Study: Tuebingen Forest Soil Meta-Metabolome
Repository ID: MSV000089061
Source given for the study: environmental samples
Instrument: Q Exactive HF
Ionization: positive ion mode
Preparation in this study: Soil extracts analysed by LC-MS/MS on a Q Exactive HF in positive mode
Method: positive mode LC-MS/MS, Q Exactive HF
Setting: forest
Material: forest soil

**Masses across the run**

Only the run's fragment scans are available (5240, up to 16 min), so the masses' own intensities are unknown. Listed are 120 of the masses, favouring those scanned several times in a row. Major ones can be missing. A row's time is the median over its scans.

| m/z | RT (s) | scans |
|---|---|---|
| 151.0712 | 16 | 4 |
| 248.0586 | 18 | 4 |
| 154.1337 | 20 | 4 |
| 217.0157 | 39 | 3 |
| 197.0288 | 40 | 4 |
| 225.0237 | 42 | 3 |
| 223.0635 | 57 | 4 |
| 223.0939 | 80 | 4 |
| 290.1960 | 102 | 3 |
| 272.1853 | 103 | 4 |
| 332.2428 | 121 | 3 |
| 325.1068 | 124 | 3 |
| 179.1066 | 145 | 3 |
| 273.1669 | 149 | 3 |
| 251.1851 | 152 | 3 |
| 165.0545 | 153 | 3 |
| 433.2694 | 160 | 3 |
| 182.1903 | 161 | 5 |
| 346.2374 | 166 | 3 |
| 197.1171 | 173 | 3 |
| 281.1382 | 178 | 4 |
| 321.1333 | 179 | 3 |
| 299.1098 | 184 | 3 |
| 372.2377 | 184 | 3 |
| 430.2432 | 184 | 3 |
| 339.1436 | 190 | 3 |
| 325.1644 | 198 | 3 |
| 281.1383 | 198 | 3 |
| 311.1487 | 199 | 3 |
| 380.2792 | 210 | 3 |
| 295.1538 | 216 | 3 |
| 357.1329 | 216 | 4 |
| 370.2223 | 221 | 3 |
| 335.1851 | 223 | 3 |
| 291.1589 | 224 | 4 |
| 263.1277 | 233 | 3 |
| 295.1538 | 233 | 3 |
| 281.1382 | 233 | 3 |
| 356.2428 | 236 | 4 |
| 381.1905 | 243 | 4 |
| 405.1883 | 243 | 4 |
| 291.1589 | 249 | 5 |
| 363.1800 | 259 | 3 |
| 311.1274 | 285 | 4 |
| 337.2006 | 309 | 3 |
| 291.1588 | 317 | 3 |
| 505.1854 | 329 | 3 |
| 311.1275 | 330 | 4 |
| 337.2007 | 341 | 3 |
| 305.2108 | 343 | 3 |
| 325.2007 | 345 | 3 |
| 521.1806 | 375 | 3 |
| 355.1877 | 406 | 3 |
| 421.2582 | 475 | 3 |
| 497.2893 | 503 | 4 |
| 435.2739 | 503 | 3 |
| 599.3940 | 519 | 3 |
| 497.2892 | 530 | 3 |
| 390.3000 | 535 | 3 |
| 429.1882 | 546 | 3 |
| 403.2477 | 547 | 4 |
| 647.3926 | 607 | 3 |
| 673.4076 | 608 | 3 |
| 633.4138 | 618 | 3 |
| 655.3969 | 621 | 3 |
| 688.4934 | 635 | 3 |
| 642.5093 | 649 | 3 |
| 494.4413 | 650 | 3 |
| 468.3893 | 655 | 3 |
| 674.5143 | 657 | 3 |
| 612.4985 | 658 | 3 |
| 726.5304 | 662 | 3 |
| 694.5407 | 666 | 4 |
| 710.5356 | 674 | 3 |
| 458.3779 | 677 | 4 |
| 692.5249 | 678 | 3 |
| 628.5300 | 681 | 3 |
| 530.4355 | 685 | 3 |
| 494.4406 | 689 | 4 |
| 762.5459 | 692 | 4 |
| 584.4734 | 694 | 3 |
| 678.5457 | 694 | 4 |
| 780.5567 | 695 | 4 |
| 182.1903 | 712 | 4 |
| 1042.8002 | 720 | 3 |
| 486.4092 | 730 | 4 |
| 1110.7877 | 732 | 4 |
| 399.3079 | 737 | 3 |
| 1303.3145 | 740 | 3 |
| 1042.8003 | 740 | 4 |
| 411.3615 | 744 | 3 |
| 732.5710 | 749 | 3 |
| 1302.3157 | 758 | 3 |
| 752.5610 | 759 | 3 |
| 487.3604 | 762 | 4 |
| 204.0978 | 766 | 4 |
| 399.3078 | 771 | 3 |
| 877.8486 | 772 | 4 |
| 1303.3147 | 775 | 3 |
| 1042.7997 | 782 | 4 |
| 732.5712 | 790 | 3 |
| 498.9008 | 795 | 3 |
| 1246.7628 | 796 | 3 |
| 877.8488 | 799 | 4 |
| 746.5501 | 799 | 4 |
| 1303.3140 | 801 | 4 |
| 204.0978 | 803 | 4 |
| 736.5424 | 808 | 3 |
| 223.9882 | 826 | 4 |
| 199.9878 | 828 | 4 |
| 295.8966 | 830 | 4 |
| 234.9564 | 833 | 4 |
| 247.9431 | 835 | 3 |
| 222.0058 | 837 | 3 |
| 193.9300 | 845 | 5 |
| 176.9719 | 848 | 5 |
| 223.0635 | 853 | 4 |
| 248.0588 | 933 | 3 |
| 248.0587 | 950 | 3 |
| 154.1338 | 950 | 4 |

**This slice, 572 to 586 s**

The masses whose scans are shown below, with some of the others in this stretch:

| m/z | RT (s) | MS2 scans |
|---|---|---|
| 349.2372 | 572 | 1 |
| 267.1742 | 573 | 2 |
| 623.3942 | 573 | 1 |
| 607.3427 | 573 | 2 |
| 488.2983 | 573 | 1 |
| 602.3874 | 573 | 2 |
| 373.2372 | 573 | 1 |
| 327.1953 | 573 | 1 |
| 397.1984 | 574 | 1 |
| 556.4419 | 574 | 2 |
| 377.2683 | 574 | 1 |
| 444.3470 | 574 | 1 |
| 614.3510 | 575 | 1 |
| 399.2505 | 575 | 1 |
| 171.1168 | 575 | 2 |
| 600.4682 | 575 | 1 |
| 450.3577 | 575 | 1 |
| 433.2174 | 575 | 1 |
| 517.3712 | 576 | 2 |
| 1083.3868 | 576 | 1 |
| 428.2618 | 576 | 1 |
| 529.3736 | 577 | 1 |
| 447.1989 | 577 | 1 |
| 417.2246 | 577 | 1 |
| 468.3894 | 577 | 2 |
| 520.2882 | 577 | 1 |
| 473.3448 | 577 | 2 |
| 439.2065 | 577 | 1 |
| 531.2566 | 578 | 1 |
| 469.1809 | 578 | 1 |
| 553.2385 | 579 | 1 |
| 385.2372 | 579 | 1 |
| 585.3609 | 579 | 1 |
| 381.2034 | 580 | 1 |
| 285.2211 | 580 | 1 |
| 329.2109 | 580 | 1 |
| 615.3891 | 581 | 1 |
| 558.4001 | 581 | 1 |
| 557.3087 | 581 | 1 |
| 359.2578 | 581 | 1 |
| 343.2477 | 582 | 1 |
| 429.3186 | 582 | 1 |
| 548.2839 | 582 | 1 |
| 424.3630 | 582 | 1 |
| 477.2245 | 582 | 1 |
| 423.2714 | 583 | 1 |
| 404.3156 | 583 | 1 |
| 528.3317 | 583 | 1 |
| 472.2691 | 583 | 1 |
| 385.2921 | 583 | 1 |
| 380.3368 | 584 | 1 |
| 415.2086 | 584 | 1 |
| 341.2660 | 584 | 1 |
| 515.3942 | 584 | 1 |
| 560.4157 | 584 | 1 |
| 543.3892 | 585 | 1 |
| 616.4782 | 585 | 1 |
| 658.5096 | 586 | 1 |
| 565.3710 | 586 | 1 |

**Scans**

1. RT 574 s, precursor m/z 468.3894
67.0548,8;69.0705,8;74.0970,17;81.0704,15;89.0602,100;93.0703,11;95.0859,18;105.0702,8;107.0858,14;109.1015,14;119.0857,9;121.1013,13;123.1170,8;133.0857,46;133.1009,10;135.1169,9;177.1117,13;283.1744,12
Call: C24H54NO7+; most likely C24H50O7 as [M+NH4]+. No structure assigned. Estimated probability 0.78. Likely class: Organooxygen compounds. A better scan would help confirm this.
Chance of each structure for C24H50O7 [M+NH4]+: Hexaethylene glycol monododecyl ether, CCCCCCCCCCCCOCCOCCOCCOCCOCCOCCO, p=0.30; CCCCCCCCCCC(C)OCCOCCOCCOCCOCCOCCO (in silico), p=0.04; none of these, p=0.66
Annotated peaks: 67.0548 C5H7+; 69.0705 C5H9+; 81.0704 C6H9+; 93.0703 C7H9+; 95.0859 C7H11+; 105.0702 C8H9+; 107.0858 C8H11+; 109.1015 C8H13+; 119.0857 C9H11+; 123.1170 C9H15+

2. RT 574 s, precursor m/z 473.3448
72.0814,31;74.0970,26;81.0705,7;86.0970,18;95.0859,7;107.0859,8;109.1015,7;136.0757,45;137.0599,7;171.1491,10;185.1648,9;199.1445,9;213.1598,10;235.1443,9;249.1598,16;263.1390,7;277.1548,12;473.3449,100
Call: Appears at about the same time as scan 1, and the two masses fit one molecule, C24H50O7, as [M+NH4]+ there and [M+Na]+ here. From this scan alone: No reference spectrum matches. No confident formula. By mass alone: 171.1491 C9H19N2O+, 137.0599 C8H9O2+, 136.0757 C8H10NO+, 109.1015 C8H13+, 107.0859 C8H11+, 95.0859 C7H11+, 86.0970 C5H12N+. Often a marker: 136.0757 (tyrosine immonium), 86.0970 (leucine or isoleucine immonium); isomers are possible.

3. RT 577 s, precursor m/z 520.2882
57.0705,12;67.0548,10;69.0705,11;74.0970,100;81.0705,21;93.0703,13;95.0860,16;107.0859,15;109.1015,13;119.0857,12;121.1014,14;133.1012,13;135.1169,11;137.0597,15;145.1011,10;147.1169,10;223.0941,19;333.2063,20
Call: Ion formula probably C26H43NNaO8+. Another ion of the same compound would help confirm this. Estimated probability 0.80.
Annotated peaks: 57.0705 C4H9+; 67.0548 C5H7+; 69.0705 C5H9+; 74.0970 C4H12N+; 81.0705 C6H9+; 93.0703 C7H9+; 95.0860 C7H11+; 107.0859 C8H11+; 109.1015 C8H13+; 119.0857 C9H11+; 137.0597 C8H9O2+; 223.0941 C10H16NaO4+; 333.2063 C20H29O4+

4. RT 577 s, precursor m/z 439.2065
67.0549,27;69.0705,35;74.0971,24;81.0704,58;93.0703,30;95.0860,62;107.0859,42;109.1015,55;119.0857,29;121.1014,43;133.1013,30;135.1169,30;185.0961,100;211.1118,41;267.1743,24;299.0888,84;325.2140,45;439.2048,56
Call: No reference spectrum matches. No confident formula. By mass alone: 119.0857 C9H11+, 109.1015 C8H13+, 107.0859 C8H11+, 95.0860 C7H11+, 93.0703 C7H9+.

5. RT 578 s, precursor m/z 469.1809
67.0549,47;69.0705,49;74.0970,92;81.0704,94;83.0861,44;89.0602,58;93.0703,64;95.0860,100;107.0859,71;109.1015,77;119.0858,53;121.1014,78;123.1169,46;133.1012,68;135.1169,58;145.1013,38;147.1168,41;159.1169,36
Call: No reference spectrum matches. No confident formula. By mass alone: 123.1169 C9H15+, 119.0858 C9H11+, 109.1015 C8H13+, 107.0859 C8H11+, 95.0860 C7H11+, 93.0703 C7H9+, 89.0602 C4H9O2+, 83.0861 C6H11+. Often a marker: 89.0602 (polyethylene glycol unit); isomers are possible.

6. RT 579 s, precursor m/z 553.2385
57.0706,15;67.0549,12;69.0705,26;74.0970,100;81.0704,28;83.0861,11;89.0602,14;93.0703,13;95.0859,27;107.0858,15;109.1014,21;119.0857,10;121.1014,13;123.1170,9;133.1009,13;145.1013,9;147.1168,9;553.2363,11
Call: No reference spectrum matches. No confident formula. By mass alone: 123.1170 C9H15+, 119.0857 C9H11+, 109.1014 C8H13+, 107.0858 C8H11+, 95.0859 C7H11+, 93.0703 C7H9+, 89.0602 C4H9O2+.

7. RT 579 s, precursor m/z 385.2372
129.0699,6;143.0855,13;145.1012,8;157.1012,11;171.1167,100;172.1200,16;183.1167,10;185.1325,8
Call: C24H33O4+; most likely C24H32O4 as [M+H]+. No structure assigned. Estimated probability 0.75.
Chance of each structure: Abiesadine i, CC(C)(O)c1ccc2c(c1)CCC1C(C)(COC(=O)CCC(=O)O)CCCC21C as [M+H-H2O]+, p=0.09; C=C(C)c1ccc2c(c1)CCC1C(C)(COC(=O)CCC(=O)O)CCCC21C as [M+H]+ (in silico), p=0.03; none of these, p=0.88
Annotated peaks: 129.0699 C10H9+; 143.0855 C11H11+; 183.1167 C14H15+; 185.1325 C14H17+

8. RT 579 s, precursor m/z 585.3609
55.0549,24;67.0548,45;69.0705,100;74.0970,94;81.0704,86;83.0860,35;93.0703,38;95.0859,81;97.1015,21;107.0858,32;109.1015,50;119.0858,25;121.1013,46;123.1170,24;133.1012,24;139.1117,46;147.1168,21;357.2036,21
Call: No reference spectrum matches. No confident formula. By mass alone: 139.1117 C9H15O+, 123.1170 C9H15+, 119.0858 C9H11+, 109.1015 C8H13+, 107.0858 C8H11+, 97.1015 C7H13+, 95.0859 C7H11+, 93.0703 C7H9+, 83.0860 C6H11+, 81.0704 C6H9+.

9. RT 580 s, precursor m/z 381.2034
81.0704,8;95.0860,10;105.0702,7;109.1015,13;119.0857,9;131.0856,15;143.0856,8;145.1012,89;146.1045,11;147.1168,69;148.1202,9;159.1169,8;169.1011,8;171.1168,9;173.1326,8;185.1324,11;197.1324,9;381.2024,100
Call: Ion formula probably C22H30NaO4+. Another ion of the same compound would help confirm this. Estimated probability 0.84.
Annotated peaks: 81.0704 C6H9+; 95.0860 C7H11+; 105.0702 C8H9+; 109.1015 C8H13+; 119.0857 C9H11+; 143.0856 C11H11+; 169.1011 C13H13+; 185.1324 C14H17+; 197.1324 C15H17+; 381.2024 precursor

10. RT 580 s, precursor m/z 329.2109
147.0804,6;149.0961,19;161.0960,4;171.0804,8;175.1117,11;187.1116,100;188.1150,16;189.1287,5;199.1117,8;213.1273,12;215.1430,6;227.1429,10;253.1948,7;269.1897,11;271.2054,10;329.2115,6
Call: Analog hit: 1,4a-dimethyl-9-oxo-7-propan-2-yl-3,4,10,10a-tetrahydro-2H-phenanthrene-1-carboxylic acid | CC(C)c1ccc2c(c1)C(=O)CC1C(C)(C(=O)O)CCCC21C | [M+H]+ | delta +14.0157 | +CH2. Likely C21H28O3, observed as [M+H]+. Treat the relationship as a lead only.
Annotated peaks: 161.0960 C11H13O+; 171.0804 C12H11O+; 187.1116 C13H15O+; 199.1117 C14H15O+; 213.1273 C15H17O+; 215.1430 C15H19O+; 227.1429 C16H19O+; 253.1948 C19H25+ (loss of C2H4O3); 269.1897 C19H25O+ (loss of C2H4O2); 271.2054 C19H27O+ (loss of C2H2O2); 329.2115 precursor

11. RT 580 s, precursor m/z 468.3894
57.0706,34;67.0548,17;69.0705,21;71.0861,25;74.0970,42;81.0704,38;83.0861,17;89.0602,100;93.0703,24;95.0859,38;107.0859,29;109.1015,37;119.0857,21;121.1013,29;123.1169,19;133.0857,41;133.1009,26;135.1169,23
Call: Ion formula probably C24H54NO7+. A better scan would help confirm this. Estimated probability 0.77.
Annotated peaks: 57.0706 C4H9+; 67.0548 C5H7+; 69.0705 C5H9+; 71.0861 C5H11+; 81.0704 C6H9+; 83.0861 C6H11+; 93.0703 C7H9+; 95.0859 C7H11+; 107.0859 C8H11+; 109.1015 C8H13+; 119.0857 C9H11+; 123.1169 C9H15+

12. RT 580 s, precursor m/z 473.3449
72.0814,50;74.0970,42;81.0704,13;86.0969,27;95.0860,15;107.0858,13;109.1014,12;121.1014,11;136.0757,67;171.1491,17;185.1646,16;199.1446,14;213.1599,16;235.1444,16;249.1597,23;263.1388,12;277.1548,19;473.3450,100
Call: Appears at about the same time as scan 1, and together they fit one molecule, C24H50O7, as [M+NH4]+ there and [M+Na]+ here. Without that clue: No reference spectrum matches. No confident formula. By mass alone: 171.1491 C9H19N2O+, 136.0757 C8H10NO+, 109.1014 C8H13+, 107.0858 C8H11+, 95.0860 C7H11+, 86.0969 C5H12N+, 81.0704 C6H9+. Often a marker: 136.0757 (tyrosine immonium), 86.0969 (leucine or isoleucine immonium); isomers are possible.

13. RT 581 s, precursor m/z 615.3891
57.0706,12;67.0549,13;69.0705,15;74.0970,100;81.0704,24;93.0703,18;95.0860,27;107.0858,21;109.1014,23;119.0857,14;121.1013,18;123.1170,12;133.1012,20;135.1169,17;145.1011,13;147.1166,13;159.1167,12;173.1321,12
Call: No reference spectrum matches. No confident formula. By mass alone: 123.1170 C9H15+, 119.0857 C9H11+, 109.1014 C8H13+, 107.0858 C8H11+, 95.0860 C7H11+, 93.0703 C7H9+, 81.0704 C6H9+.

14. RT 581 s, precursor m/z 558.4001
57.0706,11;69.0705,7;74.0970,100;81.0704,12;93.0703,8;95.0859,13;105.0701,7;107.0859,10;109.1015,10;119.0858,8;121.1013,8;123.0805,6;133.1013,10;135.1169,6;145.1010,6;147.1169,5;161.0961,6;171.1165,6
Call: Ion formula probably C30H56NO8+. The call may need more than this one scan. Estimated probability 0.58.
Annotated peaks: 57.0706 C4H9+; 69.0705 C5H9+; 81.0704 C6H9+; 93.0703 C7H9+; 95.0859 C7H11+; 105.0701 C8H9+; 107.0859 C8H11+; 109.1015 C8H13+; 119.0858 C9H11+; 123.0805 C8H11O+; 161.0961 C11H13O+

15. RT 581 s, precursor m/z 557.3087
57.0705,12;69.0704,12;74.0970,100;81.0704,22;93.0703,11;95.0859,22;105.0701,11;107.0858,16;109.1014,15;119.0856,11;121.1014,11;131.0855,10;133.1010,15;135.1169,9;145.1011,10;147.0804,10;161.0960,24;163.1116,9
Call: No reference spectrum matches. No confident formula. By mass alone: 163.1116 C11H15O+, 161.0960 C11H13O+, 119.0856 C9H11+, 109.1014 C8H13+, 107.0858 C8H11+, 105.0701 C8H9+, 95.0859 C7H11+, 93.0703 C7H9+, 81.0704 C6H9+, 74.0970 C4H12N+.

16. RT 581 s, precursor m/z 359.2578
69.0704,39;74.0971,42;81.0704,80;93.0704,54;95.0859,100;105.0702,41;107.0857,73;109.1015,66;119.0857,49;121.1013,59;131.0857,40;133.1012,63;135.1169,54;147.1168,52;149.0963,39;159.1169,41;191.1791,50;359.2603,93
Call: The ion is C23H35O3+. Estimated probability 1.00.
Annotated peaks: 69.0704 C5H9+; 81.0704 C6H9+; 93.0704 C7H9+; 95.0859 C7H11+; 105.0702 C8H9+; 107.0857 C8H11+; 109.1015 C8H13+; 119.0857 C9H11+; 191.1791 C14H23+; 359.2603 precursor

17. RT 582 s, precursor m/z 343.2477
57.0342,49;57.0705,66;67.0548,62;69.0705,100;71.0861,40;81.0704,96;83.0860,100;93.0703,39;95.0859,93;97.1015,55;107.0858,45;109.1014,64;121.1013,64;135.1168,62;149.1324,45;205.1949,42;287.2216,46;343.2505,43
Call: C19H35O5+; most likely C19H34O5 as [M+H]+. No structure assigned. Estimated probability 0.81.
Annotated peaks: 57.0342 C3H5O+; 57.0705 C4H9+; 67.0548 C5H7+; 69.0705 C5H9+; 71.0861 C5H11+; 81.0704 C6H9+; 83.0860 C6H11+; 93.0703 C7H9+; 95.0859 C7H11+; 97.1015 C7H13+; 107.0858 C8H11+; 109.1014 C8H13+; 149.1324 C11H17+; 205.1949 C15H25+; 287.2216 C16H31O4+ (loss of C3H4O); 343.2505 precursor

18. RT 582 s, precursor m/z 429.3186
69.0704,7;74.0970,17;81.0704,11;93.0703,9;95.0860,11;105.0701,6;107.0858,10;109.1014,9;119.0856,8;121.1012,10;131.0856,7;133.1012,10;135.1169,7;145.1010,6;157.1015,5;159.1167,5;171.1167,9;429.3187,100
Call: C22H46NaO6+; most likely C22H46O6 as [M+Na]+. No structure assigned. Another ion of the same compound would help confirm this. Estimated probability 0.75.
Annotated peaks: 69.0704 C5H9+; 81.0704 C6H9+; 93.0703 C7H9+; 95.0860 C7H11+; 105.0701 C8H9+; 107.0858 C8H11+; 109.1014 C8H13+; 119.0856 C9H11+; 429.3187 precursor

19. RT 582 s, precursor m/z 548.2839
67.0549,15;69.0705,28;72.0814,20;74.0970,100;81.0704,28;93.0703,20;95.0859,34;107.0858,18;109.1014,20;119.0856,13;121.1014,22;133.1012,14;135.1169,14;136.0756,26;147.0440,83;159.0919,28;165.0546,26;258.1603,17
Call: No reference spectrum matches. No confident formula. By mass alone: 159.0919 C10H11N2+, 136.0756 C8H10NO+, 119.0856 C9H11+, 109.1014 C8H13+, 107.0858 C8H11+, 95.0859 C7H11+, 93.0703 C7H9+, 81.0704 C6H9+, 74.0970 C4H12N+. Often a marker: 159.0919 (tryptophan immonium), 136.0756 (tyrosine immonium); isomers are possible.

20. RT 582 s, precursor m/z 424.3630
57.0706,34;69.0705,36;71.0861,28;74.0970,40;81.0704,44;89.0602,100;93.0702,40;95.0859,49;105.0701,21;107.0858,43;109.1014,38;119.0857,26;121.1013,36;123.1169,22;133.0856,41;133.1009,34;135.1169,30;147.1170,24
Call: Comes out with scan 18, and together they fit one molecule, C22H46O6, as [M+Na]+ there and [M+NH4]+ here. That would make the ion C22H50NO6+.
Annotated peaks: 57.0706 C4H9+; 69.0705 C5H9+; 71.0861 C5H11+; 81.0704 C6H9+; 93.0702 C7H9+; 95.0859 C7H11+; 105.0701 C8H9+; 107.0858 C8H11+; 109.1014 C8H13+; 119.0857 C9H11+; 123.1169 C9H15+

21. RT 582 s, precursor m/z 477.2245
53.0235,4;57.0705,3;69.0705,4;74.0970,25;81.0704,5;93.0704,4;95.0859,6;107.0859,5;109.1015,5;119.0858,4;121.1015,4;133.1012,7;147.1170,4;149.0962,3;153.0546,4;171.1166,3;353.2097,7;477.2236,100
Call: Ion formula probably C27H34NaO6+. Another ion of the same compound would help confirm this. Estimated probability 0.75.
Annotated peaks: 57.0705 C4H9+; 69.0705 C5H9+; 81.0704 C6H9+; 93.0704 C7H9+; 95.0859 C7H11+; 107.0859 C8H11+; 109.1015 C8H13+; 119.0858 C9H11+; 153.0546 C8H9O3+; 353.2097 C21H30NaO3+; 477.2236 precursor

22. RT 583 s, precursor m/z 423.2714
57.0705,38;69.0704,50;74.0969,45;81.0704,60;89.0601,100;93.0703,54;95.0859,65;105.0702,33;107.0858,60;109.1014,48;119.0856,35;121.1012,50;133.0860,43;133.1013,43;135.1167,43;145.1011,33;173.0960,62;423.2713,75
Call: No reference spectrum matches. No confident formula. By mass alone: 119.0856 C9H11+, 109.1014 C8H13+, 107.0858 C8H11+, 105.0702 C8H9+, 95.0859 C7H11+, 93.0703 C7H9+, 89.0601 C4H9O2+, 81.0704 C6H9+, 74.0969 C4H12N+. Often a marker: 89.0601 (polyethylene glycol unit); isomers are possible.

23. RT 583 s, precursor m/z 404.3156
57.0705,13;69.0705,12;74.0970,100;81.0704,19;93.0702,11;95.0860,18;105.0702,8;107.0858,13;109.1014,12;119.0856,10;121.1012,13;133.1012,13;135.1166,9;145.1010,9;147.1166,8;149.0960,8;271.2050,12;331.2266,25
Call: The ion is C25H42NO3+. Estimated probability 1.00.
Annotated peaks: 57.0705 C4H9+; 69.0705 C5H9+; 74.0970 C4H12N+; 81.0704 C6H9+; 93.0702 C7H9+; 95.0860 C7H11+; 105.0702 C8H9+; 107.0858 C8H11+; 109.1014 C8H13+; 119.0856 C9H11+; 271.2050 C19H27O+; 331.2266 C21H31O3+ (loss of C4H11N)

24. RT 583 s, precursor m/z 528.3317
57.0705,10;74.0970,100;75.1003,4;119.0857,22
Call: Ion formula probably C31H46NO6+. Estimated probability 0.51.
Annotated peaks: 57.0705 C4H9+; 74.0970 C4H12N+; 119.0857 C9H11+

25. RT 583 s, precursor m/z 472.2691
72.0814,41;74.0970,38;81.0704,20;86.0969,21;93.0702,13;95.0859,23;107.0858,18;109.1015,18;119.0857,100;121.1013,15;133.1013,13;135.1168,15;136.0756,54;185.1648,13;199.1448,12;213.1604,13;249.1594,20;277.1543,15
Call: Ion formula probably C27H38NO6+. Estimated probability 0.77.
Annotated peaks: 81.0704 C6H9+; 93.0702 C7H9+; 95.0859 C7H11+; 107.0858 C8H11+; 109.1015 C8H13+; 119.0857 C9H11+

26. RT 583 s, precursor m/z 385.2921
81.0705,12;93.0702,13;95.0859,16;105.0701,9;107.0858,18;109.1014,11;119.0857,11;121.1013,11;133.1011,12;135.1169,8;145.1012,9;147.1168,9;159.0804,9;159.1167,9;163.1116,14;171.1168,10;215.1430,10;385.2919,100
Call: Tentatively 3,6,9,12-Tetraoxatetracosan-1-ol, CCCCCCCCCCCCOCCOCCOCCOCCO or a related isomer (C20H42O5, [M+Na]+). Another ion of the same compound would help confirm this. Estimated probability 0.59.
Annotated peaks: 81.0705 C6H9+; 93.0702 C7H9+; 95.0859 C7H11+; 105.0701 C8H9+; 107.0858 C8H11+; 109.1014 C8H13+; 119.0857 C9H11+; 163.1116 C11H15O+; 385.2919 precursor

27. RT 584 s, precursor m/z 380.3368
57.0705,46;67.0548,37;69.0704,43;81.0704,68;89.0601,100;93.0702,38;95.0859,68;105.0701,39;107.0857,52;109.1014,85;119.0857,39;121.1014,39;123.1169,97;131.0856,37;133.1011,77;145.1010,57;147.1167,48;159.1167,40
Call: Elutes with scan 26, and the two masses fit one molecule, C20H42O5, as [M+Na]+ there and [M+NH4]+ here. The ion is then C20H46NO5+.
Annotated peaks: 57.0705 C4H9+; 67.0548 C5H7+; 69.0704 C5H9+; 81.0704 C6H9+; 93.0702 C7H9+; 95.0859 C7H11+; 105.0701 C8H9+; 107.0857 C8H11+; 109.1014 C8H13+; 119.0857 C9H11+; 123.1169 C9H15+

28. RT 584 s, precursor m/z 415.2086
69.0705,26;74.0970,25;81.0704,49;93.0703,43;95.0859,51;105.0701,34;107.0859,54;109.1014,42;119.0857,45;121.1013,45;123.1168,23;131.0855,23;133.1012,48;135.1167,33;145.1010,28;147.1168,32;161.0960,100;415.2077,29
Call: C22H32NaO6+; most likely C22H32O6 as [M+Na]+. No structure assigned. Estimated probability 0.92.
Annotated peaks: 69.0705 C5H9+; 81.0704 C6H9+; 93.0703 C7H9+; 95.0859 C7H11+; 105.0701 C8H9+; 107.0859 C8H11+; 109.1014 C8H13+; 119.0857 C9H11+; 123.1168 C9H15+; 161.0960 C11H13O+; 415.2077 precursor

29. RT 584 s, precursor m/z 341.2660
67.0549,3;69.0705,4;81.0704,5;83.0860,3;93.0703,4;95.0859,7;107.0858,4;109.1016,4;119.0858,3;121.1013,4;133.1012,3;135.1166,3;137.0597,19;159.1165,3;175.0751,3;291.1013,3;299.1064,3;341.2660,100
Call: C18H38NaO4+; most likely C18H38O4 as [M+Na]+. No structure assigned. Another ion of the same compound would help confirm this. Estimated probability 0.85.
Annotated peaks: 67.0549 C5H7+; 69.0705 C5H9+; 81.0704 C6H9+; 83.0860 C6H11+; 93.0703 C7H9+; 95.0859 C7H11+; 107.0858 C8H11+; 109.1016 C8H13+; 119.0858 C9H11+; 341.2660 precursor

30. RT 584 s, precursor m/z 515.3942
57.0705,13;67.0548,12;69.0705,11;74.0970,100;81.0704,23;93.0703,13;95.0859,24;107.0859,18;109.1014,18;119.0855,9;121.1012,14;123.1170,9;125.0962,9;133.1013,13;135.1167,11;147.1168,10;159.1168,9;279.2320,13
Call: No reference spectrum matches. No confident formula. By mass alone: 125.0962 C8H13O+, 123.1170 C9H15+, 119.0855 C9H11+, 109.1014 C8H13+, 107.0859 C8H11+, 95.0859 C7H11+, 93.0703 C7H9+, 81.0704 C6H9+.

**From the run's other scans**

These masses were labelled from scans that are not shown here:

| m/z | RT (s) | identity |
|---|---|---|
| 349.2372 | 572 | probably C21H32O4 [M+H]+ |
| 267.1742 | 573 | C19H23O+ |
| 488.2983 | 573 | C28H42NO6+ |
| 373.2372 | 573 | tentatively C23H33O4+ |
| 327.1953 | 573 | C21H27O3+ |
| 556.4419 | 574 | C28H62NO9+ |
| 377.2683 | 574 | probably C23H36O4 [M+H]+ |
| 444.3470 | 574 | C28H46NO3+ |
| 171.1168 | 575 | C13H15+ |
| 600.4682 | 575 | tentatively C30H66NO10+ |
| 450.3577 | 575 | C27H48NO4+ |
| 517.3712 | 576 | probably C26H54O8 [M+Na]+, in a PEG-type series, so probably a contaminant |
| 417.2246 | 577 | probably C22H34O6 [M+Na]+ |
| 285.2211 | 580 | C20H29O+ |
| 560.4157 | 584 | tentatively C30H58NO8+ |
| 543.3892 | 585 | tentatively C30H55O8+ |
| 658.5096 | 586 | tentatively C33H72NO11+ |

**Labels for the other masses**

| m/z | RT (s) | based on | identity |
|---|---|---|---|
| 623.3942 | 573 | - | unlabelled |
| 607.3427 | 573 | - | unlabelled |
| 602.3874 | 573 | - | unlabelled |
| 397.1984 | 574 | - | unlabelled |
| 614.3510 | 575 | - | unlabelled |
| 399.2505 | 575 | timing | probably [M+Na]+ of the molecule that gives 377.2683 (C23H36O4) |
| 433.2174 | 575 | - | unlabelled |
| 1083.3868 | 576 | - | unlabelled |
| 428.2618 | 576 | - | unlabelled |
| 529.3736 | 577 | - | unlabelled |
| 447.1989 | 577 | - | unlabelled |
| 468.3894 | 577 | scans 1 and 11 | probably C24H50O7 [M+NH4]+ |
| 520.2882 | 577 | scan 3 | tentatively C26H43NNaO8+ |
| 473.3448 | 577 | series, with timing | probably [M+Na]+ of the molecule that gives 468.3894 (C24H50O7) |
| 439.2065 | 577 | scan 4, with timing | probably [M+2Na-H]+ of the molecule that gives 417.2246 (C22H34O6) |
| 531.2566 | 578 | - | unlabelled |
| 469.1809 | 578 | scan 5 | unlabelled |
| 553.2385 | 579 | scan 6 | unlabelled |
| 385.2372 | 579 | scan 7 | probably C24H32O4 [M+H]+ |
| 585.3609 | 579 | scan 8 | unlabelled |
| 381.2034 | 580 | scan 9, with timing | tentatively C22H30NaO4+, though it may just be [M+K]+ of the molecule that gives 343.2477 (C19H34O5) |
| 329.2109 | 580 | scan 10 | probably C21H28O3 [M+H]+ |
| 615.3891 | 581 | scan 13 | unlabelled |
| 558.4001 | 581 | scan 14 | tentatively C30H56NO8+ |
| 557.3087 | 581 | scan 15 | unlabelled |
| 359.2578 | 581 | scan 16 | C23H35O3+ |
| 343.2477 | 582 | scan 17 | probably C19H34O5 [M+H]+ |
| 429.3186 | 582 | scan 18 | probably C22H46O6 [M+Na]+, in a PEG-type series, so probably a contaminant |
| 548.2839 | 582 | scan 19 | unlabelled |
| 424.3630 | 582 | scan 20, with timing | probably [M+NH4]+ of the molecule that gives 429.3186 (C22H46O6), in a PEG-type series, so probably a contaminant |
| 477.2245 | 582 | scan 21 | tentatively C27H34NaO6+ |
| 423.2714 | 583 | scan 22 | unlabelled |
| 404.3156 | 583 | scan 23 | C25H42NO3+ |
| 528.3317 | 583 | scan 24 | tentatively C31H46NO6+ |
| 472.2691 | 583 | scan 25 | tentatively C27H38NO6+ |
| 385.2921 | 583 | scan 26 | tentatively 3,6,9,12-Tetraoxatetracosan-1-ol or an isomer, C20H42O5 [M+Na]+, usually a lab contaminant |
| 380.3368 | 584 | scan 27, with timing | probably [M+NH4]+ of the molecule that gives 385.2921 (tentatively 3,6,9,12-Tetraoxatetracosan-1-ol or an isomer), usually a lab contaminant |
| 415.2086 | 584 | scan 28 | probably C22H32O6 [M+Na]+ |
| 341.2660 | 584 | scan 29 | probably C18H38O4 [M+Na]+, in a PEG-type series, so probably a contaminant |
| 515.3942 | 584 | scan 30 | unlabelled |
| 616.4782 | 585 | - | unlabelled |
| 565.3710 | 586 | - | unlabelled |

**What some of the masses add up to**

- At 574 s, 2 masses probably come from one molecule, C23H36O4: 377.2683 [M+H]+ and 399.2505 [M+Na]+.
- At 577 s, 2 masses probably come from one molecule, C22H34O6: 417.2246 [M+Na]+ and 439.2065 [M+2Na-H]+.
- At 577 s, 2 masses probably come from one molecule, C24H50O7: 468.3894 [M+NH4]+ and 473.3448 [M+Na]+.
- At 582 s, 2 masses probably come from one molecule, C22H46O6, in a PEG-type series, so probably a contaminant: 429.3186 [M+Na]+ and 424.3630 [M+NH4]+.
- At 583 s, 2 masses probably come from one molecule, tentatively 3,6,9,12-Tetraoxatetracosan-1-ol or an isomer (C20H42O5), usually a lab contaminant: 385.2921 [M+Na]+ and 380.3368 [M+NH4]+.